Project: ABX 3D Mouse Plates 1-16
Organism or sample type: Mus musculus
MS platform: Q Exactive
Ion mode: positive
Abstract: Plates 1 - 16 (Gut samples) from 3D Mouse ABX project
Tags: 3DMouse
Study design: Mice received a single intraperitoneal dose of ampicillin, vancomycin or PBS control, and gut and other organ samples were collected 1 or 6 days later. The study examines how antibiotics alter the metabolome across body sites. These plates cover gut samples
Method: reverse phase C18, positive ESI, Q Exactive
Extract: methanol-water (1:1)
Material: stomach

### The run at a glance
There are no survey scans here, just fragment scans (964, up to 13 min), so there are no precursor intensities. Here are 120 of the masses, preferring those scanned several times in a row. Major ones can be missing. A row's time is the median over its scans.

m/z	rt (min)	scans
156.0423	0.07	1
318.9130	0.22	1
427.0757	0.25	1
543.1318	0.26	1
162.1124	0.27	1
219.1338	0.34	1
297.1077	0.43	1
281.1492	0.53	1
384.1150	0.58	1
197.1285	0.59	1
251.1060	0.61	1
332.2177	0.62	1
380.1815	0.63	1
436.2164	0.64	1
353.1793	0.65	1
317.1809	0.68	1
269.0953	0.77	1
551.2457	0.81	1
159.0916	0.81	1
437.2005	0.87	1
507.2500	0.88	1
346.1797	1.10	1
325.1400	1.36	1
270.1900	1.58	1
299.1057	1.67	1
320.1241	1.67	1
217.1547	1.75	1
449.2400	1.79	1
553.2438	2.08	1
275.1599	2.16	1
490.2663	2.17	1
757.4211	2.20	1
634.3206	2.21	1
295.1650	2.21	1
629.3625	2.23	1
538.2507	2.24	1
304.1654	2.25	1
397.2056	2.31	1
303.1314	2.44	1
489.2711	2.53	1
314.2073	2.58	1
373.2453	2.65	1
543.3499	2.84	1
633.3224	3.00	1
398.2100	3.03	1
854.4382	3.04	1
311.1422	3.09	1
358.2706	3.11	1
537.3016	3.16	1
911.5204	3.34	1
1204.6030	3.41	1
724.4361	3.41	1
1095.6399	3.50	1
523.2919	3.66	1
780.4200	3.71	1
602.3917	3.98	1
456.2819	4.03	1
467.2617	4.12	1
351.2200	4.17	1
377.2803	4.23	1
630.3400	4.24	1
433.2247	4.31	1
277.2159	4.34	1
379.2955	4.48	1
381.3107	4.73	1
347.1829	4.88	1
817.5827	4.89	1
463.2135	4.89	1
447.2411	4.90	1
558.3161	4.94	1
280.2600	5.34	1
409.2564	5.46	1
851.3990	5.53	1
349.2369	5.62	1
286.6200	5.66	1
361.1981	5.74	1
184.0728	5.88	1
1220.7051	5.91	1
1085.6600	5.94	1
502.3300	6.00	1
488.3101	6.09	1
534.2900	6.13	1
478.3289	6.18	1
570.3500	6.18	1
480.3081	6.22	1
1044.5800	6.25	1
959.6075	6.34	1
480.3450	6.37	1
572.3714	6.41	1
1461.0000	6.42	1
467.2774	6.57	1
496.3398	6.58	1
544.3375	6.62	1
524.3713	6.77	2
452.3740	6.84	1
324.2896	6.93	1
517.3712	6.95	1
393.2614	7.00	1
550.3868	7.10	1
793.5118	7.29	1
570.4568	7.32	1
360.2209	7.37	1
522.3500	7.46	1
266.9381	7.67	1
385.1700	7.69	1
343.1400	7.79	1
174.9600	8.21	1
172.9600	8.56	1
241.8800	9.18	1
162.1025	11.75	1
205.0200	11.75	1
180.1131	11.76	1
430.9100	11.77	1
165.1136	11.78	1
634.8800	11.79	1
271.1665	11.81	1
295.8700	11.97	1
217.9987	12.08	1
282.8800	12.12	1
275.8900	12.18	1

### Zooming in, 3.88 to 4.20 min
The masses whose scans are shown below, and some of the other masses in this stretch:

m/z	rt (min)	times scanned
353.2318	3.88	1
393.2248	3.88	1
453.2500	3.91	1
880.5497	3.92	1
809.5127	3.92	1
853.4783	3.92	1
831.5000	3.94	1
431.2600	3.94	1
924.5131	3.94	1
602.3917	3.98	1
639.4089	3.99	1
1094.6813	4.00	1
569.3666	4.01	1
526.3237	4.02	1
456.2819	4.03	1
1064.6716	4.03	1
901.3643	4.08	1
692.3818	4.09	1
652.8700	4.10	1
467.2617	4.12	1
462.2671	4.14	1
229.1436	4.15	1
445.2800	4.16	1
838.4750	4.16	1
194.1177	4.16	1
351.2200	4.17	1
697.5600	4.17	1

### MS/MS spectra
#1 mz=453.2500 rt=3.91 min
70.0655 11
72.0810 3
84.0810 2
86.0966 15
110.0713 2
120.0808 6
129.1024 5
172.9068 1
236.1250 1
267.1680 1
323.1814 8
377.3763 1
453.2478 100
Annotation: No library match. No formula scored well. By mass alone: 129.1024 C6H13N2O+, 120.0808 C8H10N+, 86.0966 C5H12N+, 72.0810 C4H10N+, 70.0655 C4H8N+. Possible markers: 120.0808 (phenylalanine immonium), 86.0966 (leucine or isoleucine immonium), 70.0655 (proline immonium).

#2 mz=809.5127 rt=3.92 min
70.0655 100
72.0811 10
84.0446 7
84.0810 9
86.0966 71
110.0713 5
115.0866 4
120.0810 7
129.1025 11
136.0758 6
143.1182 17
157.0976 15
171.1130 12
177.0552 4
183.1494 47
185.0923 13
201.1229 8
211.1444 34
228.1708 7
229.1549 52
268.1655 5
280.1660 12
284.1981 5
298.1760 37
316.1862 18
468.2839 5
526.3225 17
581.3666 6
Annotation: Fragment formulas: 86.0966 C5H12N+, 70.0655 C4H8N+. Tentatively CCC(C)C(NC(=O)C(N)CO)C(=O)NC(C(=O)N1CCCC1C(=O)NCC(=O)NC(CC(C)C)C(=O)N1CCCC1C(=O)NC(CC(C)C)C(=O)O)C(C)CC or a related isomer (C39H68N8O10, [M+H]+).

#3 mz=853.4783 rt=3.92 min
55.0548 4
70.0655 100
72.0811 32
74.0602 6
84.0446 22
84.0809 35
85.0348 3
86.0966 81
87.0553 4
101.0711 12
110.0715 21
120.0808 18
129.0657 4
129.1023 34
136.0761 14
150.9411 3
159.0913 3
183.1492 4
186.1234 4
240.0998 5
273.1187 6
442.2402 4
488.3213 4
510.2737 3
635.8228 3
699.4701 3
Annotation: Elutes with scan 2, and the two masses fit one molecule, C39H68N8O10, as [M+H]+ there and [M+2Na-H]+ here. Going by this scan only: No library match. No formula scored well. By mass alone: 129.1023 C6H13N2O+, 86.0966 C5H12N+, 84.0809 C5H10N+, 72.0811 C4H10N+, 70.0655 C4H8N+. Possible markers: 86.0966 (leucine or isoleucine immonium), 84.0809 (lysine or pipecolate immonium), 70.0655 (proline immonium).

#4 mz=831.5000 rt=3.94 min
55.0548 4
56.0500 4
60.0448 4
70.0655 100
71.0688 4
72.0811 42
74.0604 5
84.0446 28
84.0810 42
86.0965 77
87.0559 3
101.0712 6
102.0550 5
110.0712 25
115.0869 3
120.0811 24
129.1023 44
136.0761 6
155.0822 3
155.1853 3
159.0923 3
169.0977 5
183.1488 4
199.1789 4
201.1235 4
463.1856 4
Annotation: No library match. No formula scored well. By mass alone: 129.1023 C6H13N2O+, 86.0965 C5H12N+, 84.0810 C5H10N+, 72.0811 C4H10N+, 70.0655 C4H8N+. Possible markers: 86.0965 (leucine or isoleucine immonium), 84.0810 (lysine or pipecolate immonium), 70.0655 (proline immonium).

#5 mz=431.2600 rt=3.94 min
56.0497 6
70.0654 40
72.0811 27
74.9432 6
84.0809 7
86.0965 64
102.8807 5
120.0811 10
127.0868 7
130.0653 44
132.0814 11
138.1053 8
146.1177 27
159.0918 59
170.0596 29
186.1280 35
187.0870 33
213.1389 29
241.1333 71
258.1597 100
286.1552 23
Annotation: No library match. No formula scored well. By mass alone: 159.0918 C10H11N2+, 146.1177 C7H16NO2+, 130.0653 C9H8N+, 86.0965 C5H12N+, 70.0654 C4H8N+. Possible markers: 159.0918 (tryptophan immonium), 130.0653 (indole methylene), 86.0965 (leucine or isoleucine immonium).

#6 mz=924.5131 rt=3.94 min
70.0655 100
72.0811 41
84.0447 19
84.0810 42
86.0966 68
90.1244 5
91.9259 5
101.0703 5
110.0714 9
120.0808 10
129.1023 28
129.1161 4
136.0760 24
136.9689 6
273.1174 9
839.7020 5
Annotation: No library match. No formula scored well. By mass alone: 129.1023 C6H13N2O+, 86.0966 C5H12N+, 84.0810 C5H10N+, 72.0811 C4H10N+, 70.0655 C4H8N+. Possible markers: 86.0966 (leucine or isoleucine immonium), 84.0810 (lysine or pipecolate immonium), 70.0655 (proline immonium).

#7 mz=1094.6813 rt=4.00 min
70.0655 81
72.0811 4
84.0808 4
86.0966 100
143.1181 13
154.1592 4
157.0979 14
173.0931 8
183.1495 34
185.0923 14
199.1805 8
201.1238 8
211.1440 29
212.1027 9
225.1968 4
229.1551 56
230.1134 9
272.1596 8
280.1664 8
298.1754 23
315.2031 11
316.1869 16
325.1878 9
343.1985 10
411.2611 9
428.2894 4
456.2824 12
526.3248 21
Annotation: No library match. No formula scored well. By mass alone: 157.0979 C7H13N2O2+, 143.1181 C7H15N2O+, 86.0966 C5H12N+, 70.0655 C4H8N+. Possible markers: 86.0966 (leucine or isoleucine immonium), 70.0655 (proline immonium).

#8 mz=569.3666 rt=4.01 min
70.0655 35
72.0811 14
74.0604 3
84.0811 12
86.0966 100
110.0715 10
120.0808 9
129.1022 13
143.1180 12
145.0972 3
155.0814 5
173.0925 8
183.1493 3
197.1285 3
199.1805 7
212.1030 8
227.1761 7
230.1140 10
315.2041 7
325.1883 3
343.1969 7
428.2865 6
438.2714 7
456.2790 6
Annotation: Fragments: 129.1022 C6H13N2O+, 86.0966 C5H12N+, 72.0811 C4H10N+, 70.0655 C4H8N+. Ion C27H49N6O7+, likely [M+H]+ of C27H48N6O7; structure open. Class: Carboxylic acids and derivatives.

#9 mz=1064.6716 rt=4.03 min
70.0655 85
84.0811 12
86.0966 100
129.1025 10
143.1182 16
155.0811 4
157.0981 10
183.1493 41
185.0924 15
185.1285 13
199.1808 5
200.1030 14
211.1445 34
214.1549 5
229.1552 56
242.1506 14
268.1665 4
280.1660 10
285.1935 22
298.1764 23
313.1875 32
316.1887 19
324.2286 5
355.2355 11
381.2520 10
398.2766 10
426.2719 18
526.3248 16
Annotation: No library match. No formula scored well. By mass alone: 143.1182 C7H15N2O+, 129.1025 C6H13N2O+, 86.0966 C5H12N+, 84.0811 C5H10N+, 70.0655 C4H8N+. Possible markers: 86.0966 (leucine or isoleucine immonium), 70.0655 (proline immonium).

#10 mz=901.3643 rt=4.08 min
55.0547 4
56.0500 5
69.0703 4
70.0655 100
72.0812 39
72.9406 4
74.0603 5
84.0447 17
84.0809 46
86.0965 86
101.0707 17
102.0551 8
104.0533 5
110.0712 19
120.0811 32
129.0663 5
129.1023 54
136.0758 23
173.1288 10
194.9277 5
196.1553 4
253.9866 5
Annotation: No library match. No formula scored well. By mass alone: 129.1023 C6H13N2O+, 86.0965 C5H12N+, 84.0809 C5H10N+, 72.0812 C4H10N+, 70.0655 C4H8N+. Possible markers: 86.0965 (leucine or isoleucine immonium), 84.0809 (lysine or pipecolate immonium), 70.0655 (proline immonium).

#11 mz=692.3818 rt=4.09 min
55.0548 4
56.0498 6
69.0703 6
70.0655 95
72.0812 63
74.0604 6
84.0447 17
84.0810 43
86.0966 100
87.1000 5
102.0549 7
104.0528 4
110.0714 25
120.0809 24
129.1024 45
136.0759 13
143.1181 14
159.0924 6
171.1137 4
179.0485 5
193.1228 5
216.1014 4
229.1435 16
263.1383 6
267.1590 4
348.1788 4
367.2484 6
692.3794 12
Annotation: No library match. No formula scored well. By mass alone: 129.1024 C6H13N2O+, 86.0966 C5H12N+, 84.0810 C5H10N+, 72.0812 C4H10N+, 70.0655 C4H8N+. Possible markers: 86.0966 (leucine or isoleucine immonium), 84.0810 (lysine or pipecolate immonium), 70.0655 (proline immonium).

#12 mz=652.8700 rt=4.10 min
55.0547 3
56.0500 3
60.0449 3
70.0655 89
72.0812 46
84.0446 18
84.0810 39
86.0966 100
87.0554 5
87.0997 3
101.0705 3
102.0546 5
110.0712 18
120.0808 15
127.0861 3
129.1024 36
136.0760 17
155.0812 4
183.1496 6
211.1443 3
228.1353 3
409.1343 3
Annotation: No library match. No formula scored well. By mass alone: 129.1024 C6H13N2O+, 86.0966 C5H12N+, 84.0810 C5H10N+, 72.0812 C4H10N+, 70.0655 C4H8N+. Possible markers: 86.0966 (leucine or isoleucine immonium), 84.0810 (lysine or pipecolate immonium), 70.0655 (proline immonium).

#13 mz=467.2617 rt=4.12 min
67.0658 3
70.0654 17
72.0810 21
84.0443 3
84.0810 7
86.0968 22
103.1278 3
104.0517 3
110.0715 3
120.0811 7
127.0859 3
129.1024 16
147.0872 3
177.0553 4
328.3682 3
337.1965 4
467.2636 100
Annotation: Ion C24H36N4NaO4+, likely [M+Na]+ of C24H36N4O4; structure open. This ion alone may not settle the call.

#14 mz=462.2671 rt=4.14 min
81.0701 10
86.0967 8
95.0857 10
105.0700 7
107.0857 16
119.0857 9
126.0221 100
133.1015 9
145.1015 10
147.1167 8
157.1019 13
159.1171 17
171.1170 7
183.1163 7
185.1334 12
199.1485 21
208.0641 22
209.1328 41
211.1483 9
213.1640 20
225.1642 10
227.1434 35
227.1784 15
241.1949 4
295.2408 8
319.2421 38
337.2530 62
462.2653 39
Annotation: Fragment formulas: 337.2530 C24H33O+, 209.1328 C16H17+, 126.0221 C2H8NO3S+. Best ion formula, uncertain: C26H40NO4S+.

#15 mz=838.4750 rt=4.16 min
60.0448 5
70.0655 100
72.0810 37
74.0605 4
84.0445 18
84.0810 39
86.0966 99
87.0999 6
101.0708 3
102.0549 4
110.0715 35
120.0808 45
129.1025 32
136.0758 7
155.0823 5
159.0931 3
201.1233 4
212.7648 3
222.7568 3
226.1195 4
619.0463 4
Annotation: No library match. No formula scored well. By mass alone: 120.0808 C8H10N+, 86.0966 C5H12N+, 84.0810 C5H10N+, 72.0810 C4H10N+, 70.0655 C4H8N+. Possible markers: 120.0808 (phenylalanine immonium), 86.0966 (leucine or isoleucine immonium), 84.0810 (lysine or pipecolate immonium).

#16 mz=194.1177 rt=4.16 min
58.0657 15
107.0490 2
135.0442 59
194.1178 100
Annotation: Assigned product ions: 135.0442 C8H7O2+, 58.0657 C3H8N+. [M]+ of C11H16NO2; best candidate, uncertain: (4-carboxyphenyl)methyl-trimethylazanium, C[N+](C)(C)Cc1ccc(C(=O)O)cc1.
Ranked candidates for C11H16NO2 [M]+: (4-carboxyphenyl)methyl-trimethylazanium, C[N+](C)(C)Cc1ccc(C(=O)O)cc1 (58%); (3-carboxyphenyl)methyl-trimethylazanium, C[N+](C)(C)Cc1cccc(C(=O)O)c1 (6%); none of these (36%)

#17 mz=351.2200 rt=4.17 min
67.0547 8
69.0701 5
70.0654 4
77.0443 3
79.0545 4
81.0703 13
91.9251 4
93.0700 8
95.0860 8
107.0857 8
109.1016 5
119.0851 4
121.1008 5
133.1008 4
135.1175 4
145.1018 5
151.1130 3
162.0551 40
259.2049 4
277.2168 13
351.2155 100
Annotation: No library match. Formula candidates: C20H32ClN2O+ 0.11. By mass alone: 107.0857 C8H11+, 95.0860 C7H11+, 93.0700 C7H9+, 81.0703 C6H9+, 67.0547 C5H7+.

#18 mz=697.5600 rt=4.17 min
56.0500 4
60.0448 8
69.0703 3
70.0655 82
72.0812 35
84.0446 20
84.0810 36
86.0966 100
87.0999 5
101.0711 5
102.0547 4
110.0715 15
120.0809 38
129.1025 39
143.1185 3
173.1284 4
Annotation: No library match. No formula scored well. By mass alone: 129.1025 C6H13N2O+, 120.0809 C8H10N+, 86.0966 C5H12N+, 84.0810 C5H10N+, 70.0655 C4H8N+. Possible markers: 120.0809 (phenylalanine immonium), 86.0966 (leucine or isoleucine immonium), 84.0810 (lysine or pipecolate immonium).

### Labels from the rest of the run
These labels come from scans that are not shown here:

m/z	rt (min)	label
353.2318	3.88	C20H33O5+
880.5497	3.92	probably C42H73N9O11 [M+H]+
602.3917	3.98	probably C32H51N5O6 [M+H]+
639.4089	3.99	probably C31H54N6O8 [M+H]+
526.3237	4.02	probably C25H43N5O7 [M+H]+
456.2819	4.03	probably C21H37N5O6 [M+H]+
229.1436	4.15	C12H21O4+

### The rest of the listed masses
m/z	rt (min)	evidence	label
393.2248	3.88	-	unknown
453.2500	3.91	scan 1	unknown
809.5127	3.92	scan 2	tentatively CCC(C)C(NC(=O)C(N)CO)C(=O)NC(C(=O)N1CCCC1C(=O)NCC(=O)NC(CC(C)C)C(=O)N1CCCC1C(=O)NC(CC(C)C)C(=O)O)C(C)CC or an isomer, C39H68N8O10 [M+H]+
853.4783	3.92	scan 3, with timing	probably [M+2Na-H]+ of the molecule that gives 809.5127 (C39H68N8O10)
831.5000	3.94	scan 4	unknown
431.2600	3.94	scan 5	unknown
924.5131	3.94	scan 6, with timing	probably [M+2Na-H]+ of the molecule that gives 880.5497 (C42H73N9O11)
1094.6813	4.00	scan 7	unknown
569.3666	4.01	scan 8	probably C27H48N6O7 [M+H]+
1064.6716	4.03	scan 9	unknown
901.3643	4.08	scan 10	unknown
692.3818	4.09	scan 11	unknown
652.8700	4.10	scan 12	unknown
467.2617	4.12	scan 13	probably C24H36N4O4 [M+Na]+
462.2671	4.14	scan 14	tentatively C26H40NO4S+
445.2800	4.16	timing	probably [M+H]+ of the molecule that gives 467.2617 (C24H36N4O4)
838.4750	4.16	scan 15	unknown
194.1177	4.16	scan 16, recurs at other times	tentatively (4-carboxyphenyl)methyl-trimethylazanium, C11H16NO2 [M]+, usually a lab contaminant (perhaps background, or a peak's tail)
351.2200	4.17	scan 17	unknown
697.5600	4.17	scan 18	unknown

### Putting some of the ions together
- At 3.92 min, 2 masses probably come from one molecule, C42H73N9O11: 880.5497 [M+H]+ and 924.5131 [M+2Na-H]+.
- At 3.92 min, 2 masses probably come from one molecule, tentatively CCC(C)C(NC(=O)C(N)CO)C(=O)NC(C(=O)N1CCCC1C(=O)NCC(=O)NC(CC(C)C)C(=O)N1CCCC1C(=O)NC(CC(C)C)C(=O)O)C(C)CC or an isomer (C39H68N8O10): 809.5127 [M+H]+ and 853.4783 [M+2Na-H]+.
- At 4.12 min, 2 masses probably come from one molecule, C24H36N4O4: 467.2617 [M+Na]+ and 445.2800 [M+H]+.